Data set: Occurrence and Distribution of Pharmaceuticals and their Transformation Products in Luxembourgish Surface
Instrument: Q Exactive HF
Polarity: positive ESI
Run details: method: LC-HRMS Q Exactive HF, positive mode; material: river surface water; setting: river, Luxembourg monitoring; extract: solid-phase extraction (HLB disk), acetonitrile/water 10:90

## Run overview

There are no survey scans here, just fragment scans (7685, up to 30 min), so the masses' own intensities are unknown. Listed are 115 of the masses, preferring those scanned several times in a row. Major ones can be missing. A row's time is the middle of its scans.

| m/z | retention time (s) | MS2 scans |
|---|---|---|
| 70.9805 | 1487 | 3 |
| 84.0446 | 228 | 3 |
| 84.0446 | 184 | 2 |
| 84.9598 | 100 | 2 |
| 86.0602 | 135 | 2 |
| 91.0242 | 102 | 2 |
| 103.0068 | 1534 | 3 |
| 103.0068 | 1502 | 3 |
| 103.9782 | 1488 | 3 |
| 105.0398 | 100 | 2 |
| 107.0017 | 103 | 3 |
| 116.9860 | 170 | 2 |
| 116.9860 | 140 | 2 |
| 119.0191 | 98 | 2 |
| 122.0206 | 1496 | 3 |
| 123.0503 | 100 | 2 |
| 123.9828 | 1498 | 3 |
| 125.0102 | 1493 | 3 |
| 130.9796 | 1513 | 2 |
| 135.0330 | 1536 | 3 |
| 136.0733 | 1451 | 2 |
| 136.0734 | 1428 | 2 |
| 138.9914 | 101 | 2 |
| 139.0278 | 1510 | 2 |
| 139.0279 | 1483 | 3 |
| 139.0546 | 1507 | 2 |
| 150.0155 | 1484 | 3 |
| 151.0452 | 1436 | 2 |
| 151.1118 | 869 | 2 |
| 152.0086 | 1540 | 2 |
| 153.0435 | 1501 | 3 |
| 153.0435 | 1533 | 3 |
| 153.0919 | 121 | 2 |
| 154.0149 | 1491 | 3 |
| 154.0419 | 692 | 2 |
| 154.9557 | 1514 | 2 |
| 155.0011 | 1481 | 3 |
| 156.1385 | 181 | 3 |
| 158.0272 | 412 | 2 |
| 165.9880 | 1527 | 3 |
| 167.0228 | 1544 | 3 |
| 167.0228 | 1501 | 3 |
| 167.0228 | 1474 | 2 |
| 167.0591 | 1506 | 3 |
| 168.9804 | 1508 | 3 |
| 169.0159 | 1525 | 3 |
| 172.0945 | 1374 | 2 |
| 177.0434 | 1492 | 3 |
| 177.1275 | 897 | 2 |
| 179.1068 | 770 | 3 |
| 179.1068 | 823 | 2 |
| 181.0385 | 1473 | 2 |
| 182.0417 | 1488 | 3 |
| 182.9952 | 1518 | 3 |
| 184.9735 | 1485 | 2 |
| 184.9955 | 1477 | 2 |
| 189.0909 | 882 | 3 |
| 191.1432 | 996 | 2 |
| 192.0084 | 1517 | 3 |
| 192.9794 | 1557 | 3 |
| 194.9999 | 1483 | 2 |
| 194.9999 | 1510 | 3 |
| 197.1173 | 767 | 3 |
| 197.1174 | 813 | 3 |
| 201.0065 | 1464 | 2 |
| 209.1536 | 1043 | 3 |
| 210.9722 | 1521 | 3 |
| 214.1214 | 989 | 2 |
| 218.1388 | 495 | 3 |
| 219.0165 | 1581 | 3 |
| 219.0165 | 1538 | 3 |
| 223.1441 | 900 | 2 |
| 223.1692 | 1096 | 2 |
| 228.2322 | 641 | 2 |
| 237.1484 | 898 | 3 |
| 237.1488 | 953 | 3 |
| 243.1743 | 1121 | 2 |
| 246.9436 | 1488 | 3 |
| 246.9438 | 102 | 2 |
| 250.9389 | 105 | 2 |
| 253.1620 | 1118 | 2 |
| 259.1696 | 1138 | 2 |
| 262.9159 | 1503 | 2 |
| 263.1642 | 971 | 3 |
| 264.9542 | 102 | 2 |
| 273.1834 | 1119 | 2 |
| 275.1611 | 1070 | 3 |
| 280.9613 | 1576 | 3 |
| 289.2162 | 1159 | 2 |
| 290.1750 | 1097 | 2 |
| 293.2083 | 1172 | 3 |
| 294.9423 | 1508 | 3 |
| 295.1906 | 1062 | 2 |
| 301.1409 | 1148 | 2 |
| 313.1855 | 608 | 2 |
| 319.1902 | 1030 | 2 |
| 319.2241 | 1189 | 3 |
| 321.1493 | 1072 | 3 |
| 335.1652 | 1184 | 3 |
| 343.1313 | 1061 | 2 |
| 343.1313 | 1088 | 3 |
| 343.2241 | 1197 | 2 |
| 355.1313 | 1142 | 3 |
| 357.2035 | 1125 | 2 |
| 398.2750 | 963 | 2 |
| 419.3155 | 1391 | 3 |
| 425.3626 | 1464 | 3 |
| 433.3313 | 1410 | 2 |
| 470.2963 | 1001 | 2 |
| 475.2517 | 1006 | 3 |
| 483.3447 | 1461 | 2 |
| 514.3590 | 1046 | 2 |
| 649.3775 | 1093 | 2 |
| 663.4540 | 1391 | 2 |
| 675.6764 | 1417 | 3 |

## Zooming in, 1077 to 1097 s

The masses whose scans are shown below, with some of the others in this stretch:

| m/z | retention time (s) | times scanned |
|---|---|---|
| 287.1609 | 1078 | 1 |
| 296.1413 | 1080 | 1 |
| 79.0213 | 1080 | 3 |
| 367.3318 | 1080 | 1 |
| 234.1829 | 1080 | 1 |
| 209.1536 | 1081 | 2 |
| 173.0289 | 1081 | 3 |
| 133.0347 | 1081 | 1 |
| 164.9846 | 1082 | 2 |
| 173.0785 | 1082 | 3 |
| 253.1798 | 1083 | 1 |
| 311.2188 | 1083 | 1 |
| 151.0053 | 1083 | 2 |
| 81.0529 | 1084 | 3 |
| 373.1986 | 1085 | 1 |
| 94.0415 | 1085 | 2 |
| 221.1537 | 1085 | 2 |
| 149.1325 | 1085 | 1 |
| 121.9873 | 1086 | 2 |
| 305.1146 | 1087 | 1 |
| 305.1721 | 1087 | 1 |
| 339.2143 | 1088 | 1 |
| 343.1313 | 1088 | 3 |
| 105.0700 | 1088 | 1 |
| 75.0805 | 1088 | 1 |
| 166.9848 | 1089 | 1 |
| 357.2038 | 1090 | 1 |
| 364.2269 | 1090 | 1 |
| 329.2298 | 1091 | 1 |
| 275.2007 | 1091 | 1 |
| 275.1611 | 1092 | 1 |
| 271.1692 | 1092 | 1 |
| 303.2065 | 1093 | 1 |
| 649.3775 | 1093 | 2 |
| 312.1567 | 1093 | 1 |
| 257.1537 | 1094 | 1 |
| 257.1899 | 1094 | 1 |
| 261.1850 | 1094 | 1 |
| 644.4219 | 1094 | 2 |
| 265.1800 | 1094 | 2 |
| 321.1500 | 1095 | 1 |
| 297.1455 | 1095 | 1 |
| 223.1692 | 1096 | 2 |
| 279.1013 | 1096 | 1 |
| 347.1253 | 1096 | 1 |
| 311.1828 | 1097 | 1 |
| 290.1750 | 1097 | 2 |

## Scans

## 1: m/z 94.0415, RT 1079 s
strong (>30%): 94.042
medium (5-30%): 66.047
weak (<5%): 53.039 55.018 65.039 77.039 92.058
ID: Neutral losses: CO to 66.047. Small ions: 65.039 C5H5+, 55.018 C3H3O+, 53.039 C4H5+. Formula: undetermined. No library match.

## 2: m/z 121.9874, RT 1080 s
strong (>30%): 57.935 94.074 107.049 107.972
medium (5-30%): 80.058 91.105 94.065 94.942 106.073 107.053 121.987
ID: Likely inorganic or metal-containing ion. A better scan would help confirm this. Confidence 0.78.

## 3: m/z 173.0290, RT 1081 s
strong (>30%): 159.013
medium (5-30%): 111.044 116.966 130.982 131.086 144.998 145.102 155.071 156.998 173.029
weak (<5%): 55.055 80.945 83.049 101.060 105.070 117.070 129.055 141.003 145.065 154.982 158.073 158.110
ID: Neutral losses: C2H4 to 144.998. Small ions: 111.044 C6H7O2+. Formula: undetermined. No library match.

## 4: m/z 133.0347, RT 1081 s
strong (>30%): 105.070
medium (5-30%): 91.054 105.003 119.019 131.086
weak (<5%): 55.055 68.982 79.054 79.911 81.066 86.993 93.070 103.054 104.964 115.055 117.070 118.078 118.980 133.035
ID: Probably not a sample metabolite as such: magnesium adduct ion, MgC3H9O4+. A better scan would help confirm this. Confidence 0.81.

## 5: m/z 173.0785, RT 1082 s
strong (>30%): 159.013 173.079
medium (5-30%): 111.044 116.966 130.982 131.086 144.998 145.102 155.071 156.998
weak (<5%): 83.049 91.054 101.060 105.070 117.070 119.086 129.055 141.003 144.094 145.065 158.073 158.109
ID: Tentative composition C6H14NaO4+. This ion alone may not settle the call.

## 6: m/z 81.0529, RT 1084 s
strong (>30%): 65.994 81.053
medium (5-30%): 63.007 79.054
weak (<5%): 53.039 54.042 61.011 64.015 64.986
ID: Tentative composition C5H6N+. What was isolated is the M+1 isotope of that ion.

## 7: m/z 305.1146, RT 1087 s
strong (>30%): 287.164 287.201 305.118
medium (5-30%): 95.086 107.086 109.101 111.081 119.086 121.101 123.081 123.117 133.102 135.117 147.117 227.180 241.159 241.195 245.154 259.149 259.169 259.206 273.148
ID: Tentative composition C18H18NaO3+. This ion alone may not settle the call.

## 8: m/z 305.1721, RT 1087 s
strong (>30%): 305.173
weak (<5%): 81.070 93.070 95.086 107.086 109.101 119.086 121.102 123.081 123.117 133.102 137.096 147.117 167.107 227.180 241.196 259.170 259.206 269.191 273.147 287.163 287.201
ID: Tentative composition C16H26NaO4+. Confidence 0.59.
Peak formulas, by exact mass: m/z 305.173 precursor | m/z 287.163 C16H24NaO3+ (loss of H2O) | m/z 273.147 C15H22NaO3+ (loss of CH4O) | m/z 167.107 C10H15O2+ | m/z 147.117 C11H15+ | m/z 137.096 C9H13O+ | m/z 133.102 C10H13+ | m/z 123.117 C9H15+ | m/z 123.081 C8H11O+ | m/z 121.102 C9H13+ | m/z 119.086 C9H11+ | m/z 109.101 C8H13+ | m/z 107.086 C8H11+ | m/z 95.086 C7H11+ | m/z 93.070 C7H9+ | m/z 81.070 C6H9+

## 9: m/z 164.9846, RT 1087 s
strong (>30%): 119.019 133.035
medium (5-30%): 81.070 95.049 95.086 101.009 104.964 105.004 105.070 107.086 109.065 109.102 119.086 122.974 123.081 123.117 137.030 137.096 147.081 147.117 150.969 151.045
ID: Neutral losses: C2H2O to 122.974, C2H4O2 to 104.964. Formula: undetermined. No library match.

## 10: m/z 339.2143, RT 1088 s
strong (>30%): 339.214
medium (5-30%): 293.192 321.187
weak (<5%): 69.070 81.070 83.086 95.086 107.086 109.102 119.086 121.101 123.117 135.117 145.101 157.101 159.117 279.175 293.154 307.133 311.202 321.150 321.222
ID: Small ions: 159.117 C12H15+, 157.101 C12H13+, 145.101 C11H13+, 135.117 C10H15+, 123.117 C9H15+, 121.101 C9H13+, 119.086 C9H11+, 109.102 C8H13+, 107.086 C8H11+, 95.086 C7H11+, 83.086 C6H11+, 81.070 C6H9+, 69.070 C5H9+. Formula: undetermined. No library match.

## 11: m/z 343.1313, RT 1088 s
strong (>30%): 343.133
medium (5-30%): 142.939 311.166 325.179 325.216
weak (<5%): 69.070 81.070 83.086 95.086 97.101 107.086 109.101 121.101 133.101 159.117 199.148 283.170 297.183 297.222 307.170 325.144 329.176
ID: Small ions: 159.117 C12H15+, 133.101 C10H13+, 121.101 C9H13+, 109.101 C8H13+, 107.086 C8H11+, 97.101 C7H13+, 95.086 C7H11+, 83.086 C6H11+, 81.070 C6H9+, 69.070 C5H9+. Formula: undetermined. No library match.

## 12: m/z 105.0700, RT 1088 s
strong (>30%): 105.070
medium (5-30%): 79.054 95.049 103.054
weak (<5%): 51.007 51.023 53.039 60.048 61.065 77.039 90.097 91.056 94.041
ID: Composition C8H9+; not identified further.

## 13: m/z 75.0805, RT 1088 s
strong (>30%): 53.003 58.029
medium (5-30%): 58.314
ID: Likely formula C4H10O ([M+H]+, ion C4H11O+).

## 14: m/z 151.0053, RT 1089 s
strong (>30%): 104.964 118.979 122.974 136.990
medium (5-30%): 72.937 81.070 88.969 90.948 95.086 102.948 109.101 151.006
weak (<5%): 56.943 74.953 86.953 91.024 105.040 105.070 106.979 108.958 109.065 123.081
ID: Likely inorganic or metal-containing ion. Confidence 0.80.

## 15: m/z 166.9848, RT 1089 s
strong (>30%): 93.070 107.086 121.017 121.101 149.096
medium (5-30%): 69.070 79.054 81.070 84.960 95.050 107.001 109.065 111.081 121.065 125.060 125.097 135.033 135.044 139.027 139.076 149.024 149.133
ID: Likely inorganic or metal-containing ion. A better scan would help confirm this. Confidence 0.78.

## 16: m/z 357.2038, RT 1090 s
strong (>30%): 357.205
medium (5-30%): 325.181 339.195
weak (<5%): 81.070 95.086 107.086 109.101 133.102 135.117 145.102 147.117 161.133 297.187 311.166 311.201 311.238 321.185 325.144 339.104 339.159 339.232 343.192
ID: Likely formula C20H30O4 ([M+Na]+, ion C20H30NaO4+). Confidence 0.95.
Peak formulas, by exact mass: m/z 357.205 precursor | m/z 339.195 C20H28NaO3+ (loss of H2O) | m/z 297.187 C20H25O2+ | m/z 161.133 C12H17+ | m/z 147.117 C11H15+ | m/z 145.102 C11H13+ | m/z 135.117 C10H15+ | m/z 133.102 C10H13+ | m/z 109.101 C8H13+ | m/z 107.086 C8H11+ | m/z 95.086 C7H11+ | m/z 81.070 C6H9+

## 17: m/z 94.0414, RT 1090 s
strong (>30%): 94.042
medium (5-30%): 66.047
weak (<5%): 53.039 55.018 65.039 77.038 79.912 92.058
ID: Neutral losses: CO to 66.047. Small ions: 65.039 C5H5+, 55.018 C3H3O+, 53.039 C4H5+. Formula: undetermined. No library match.

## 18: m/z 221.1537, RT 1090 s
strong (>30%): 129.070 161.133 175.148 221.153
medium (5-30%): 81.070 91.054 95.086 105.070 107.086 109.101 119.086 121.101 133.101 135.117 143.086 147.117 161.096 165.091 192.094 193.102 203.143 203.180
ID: Composition C14H21O2+; not identified further. Confidence 1.00.
Peak formulas, by exact mass: m/z 221.153 precursor | m/z 203.143 C14H19O+ (loss of H2O) | m/z 175.148 C13H19+ (loss of CH2O2) | m/z 165.091 C10H13O2+ (loss of C4H8) | m/z 161.133 C12H17+ (loss of C2H4O2) | m/z 161.096 C11H13O+ (loss of C3H8O) | m/z 147.117 C11H15+ (loss of C3H6O2) | m/z 143.086 C11H11+ | m/z 135.117 C10H15+ (loss of C4H6O2) | m/z 133.101 C10H13+ (loss of C4H8O2) | m/z 121.101 C9H13+ | m/z 119.086 C9H11+ | m/z 109.101 C8H13+ | m/z 107.086 C8H11+ | m/z 105.070 C8H9+ | m/z 95.086 C7H11+ | m/z 91.054 C7H7+ | m/z 81.070 C6H9+

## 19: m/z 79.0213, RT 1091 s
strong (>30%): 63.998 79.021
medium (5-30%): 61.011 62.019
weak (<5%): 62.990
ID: C2H6OS, seen as [M+H]+; assigned to Dimethyl sulfoxide, C[S+](C)[O-]. Confidence 0.90.
Ranked candidates for C2H6OS [M+H]+: Dimethyl sulfoxide, C[S+](C)[O-], p=90% | something else, p=10%
Peak formulas, by exact mass: m/z 79.021 precursor | m/z 61.011 C2H5S+ (loss of H2O)

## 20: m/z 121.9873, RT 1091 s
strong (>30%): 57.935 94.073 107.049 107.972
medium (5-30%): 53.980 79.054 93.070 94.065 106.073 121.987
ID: Likely inorganic or metal-containing ion. A better scan would help confirm this. Confidence 0.78.

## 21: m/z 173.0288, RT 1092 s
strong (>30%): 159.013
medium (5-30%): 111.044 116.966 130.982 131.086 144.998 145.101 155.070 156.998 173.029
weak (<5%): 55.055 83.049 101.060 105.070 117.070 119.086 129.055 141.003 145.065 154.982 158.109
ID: Small ions: 111.044 C6H7O2+. Formula: undetermined. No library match.

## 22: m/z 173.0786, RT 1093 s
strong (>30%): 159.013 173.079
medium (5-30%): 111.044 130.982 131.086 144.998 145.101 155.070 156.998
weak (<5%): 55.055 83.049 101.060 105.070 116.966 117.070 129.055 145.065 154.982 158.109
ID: Tentative composition C6H14NaO4+. This ion alone may not settle the call.

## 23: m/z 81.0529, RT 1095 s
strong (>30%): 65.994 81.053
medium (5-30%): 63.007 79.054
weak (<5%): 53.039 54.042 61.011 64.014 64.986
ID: Tentative composition C5H6N+. What was isolated is the M+1 isotope of that ion.

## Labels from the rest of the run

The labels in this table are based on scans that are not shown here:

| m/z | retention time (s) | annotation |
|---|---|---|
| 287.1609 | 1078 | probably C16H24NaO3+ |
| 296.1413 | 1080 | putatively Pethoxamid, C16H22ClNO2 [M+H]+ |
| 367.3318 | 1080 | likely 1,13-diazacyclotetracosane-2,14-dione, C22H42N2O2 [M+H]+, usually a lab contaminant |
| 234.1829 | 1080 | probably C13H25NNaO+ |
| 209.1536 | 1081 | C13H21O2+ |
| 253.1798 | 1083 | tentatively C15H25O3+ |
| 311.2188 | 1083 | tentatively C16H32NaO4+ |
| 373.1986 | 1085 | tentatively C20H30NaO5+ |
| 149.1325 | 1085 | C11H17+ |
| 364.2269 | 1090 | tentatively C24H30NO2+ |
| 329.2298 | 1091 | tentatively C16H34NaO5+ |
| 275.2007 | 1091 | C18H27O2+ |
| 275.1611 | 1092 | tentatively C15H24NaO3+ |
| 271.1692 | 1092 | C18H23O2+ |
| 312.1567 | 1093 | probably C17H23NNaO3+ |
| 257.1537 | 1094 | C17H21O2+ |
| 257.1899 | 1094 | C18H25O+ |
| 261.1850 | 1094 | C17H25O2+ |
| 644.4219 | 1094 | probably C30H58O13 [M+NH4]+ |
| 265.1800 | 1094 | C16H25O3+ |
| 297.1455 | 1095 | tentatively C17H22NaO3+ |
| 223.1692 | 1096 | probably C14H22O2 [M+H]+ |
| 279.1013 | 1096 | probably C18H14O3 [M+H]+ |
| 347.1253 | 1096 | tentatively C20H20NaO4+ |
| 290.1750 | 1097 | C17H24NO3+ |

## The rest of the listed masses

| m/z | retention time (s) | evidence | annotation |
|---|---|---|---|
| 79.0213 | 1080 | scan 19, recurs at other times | Dimethyl sulfoxide, C2H6OS [M+H]+, usually a lab contaminant (perhaps background, or a peak's tail) |
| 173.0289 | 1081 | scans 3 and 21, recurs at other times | no label (perhaps background, or a peak's tail) |
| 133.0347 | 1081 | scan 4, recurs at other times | probably a magnesium adduct ion (perhaps background, or a peak's tail) |
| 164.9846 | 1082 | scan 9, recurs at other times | no label (perhaps background, or a peak's tail) |
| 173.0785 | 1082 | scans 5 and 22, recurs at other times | tentatively C6H14NaO4+ (perhaps background, or a peak's tail) |
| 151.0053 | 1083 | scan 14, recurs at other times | probably an inorganic or metal-containing ion (perhaps background, or a peak's tail) |
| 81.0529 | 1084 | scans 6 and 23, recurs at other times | perhaps an isotope peak of C5H6N+ (perhaps background, or a peak's tail) |
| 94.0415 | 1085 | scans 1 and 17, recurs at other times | no label (perhaps background, or a peak's tail) |
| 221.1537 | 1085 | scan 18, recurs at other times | C14H21O2+ (perhaps background, or a peak's tail) |
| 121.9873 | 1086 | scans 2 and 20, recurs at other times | probably an inorganic or metal-containing ion (perhaps background, or a peak's tail) |
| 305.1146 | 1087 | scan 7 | tentatively C18H18NaO3+ |
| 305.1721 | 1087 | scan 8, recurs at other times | tentatively C16H26NaO4+ (perhaps background, or a peak's tail) |
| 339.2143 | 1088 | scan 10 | no label |
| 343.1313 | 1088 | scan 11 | no label |
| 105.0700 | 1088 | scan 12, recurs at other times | probably C8H9+ (perhaps background, or a peak's tail) |
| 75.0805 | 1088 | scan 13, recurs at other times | probably C4H10O [M+H]+ (perhaps background, or a peak's tail) |
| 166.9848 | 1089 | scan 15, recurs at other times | probably an inorganic or metal-containing ion (perhaps background, or a peak's tail) |
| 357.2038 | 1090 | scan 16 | probably C20H30O4 [M+Na]+ |
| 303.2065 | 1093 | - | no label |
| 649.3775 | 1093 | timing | probably [M+Na]+ of the molecule that gives 644.4219 (C30H58O13) |
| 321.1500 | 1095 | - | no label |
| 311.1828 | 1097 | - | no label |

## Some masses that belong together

- At 1094 s, 2 masses probably come from one molecule, C30H58O13: 644.4219 [M+NH4]+ and 649.3775 [M+Na]+.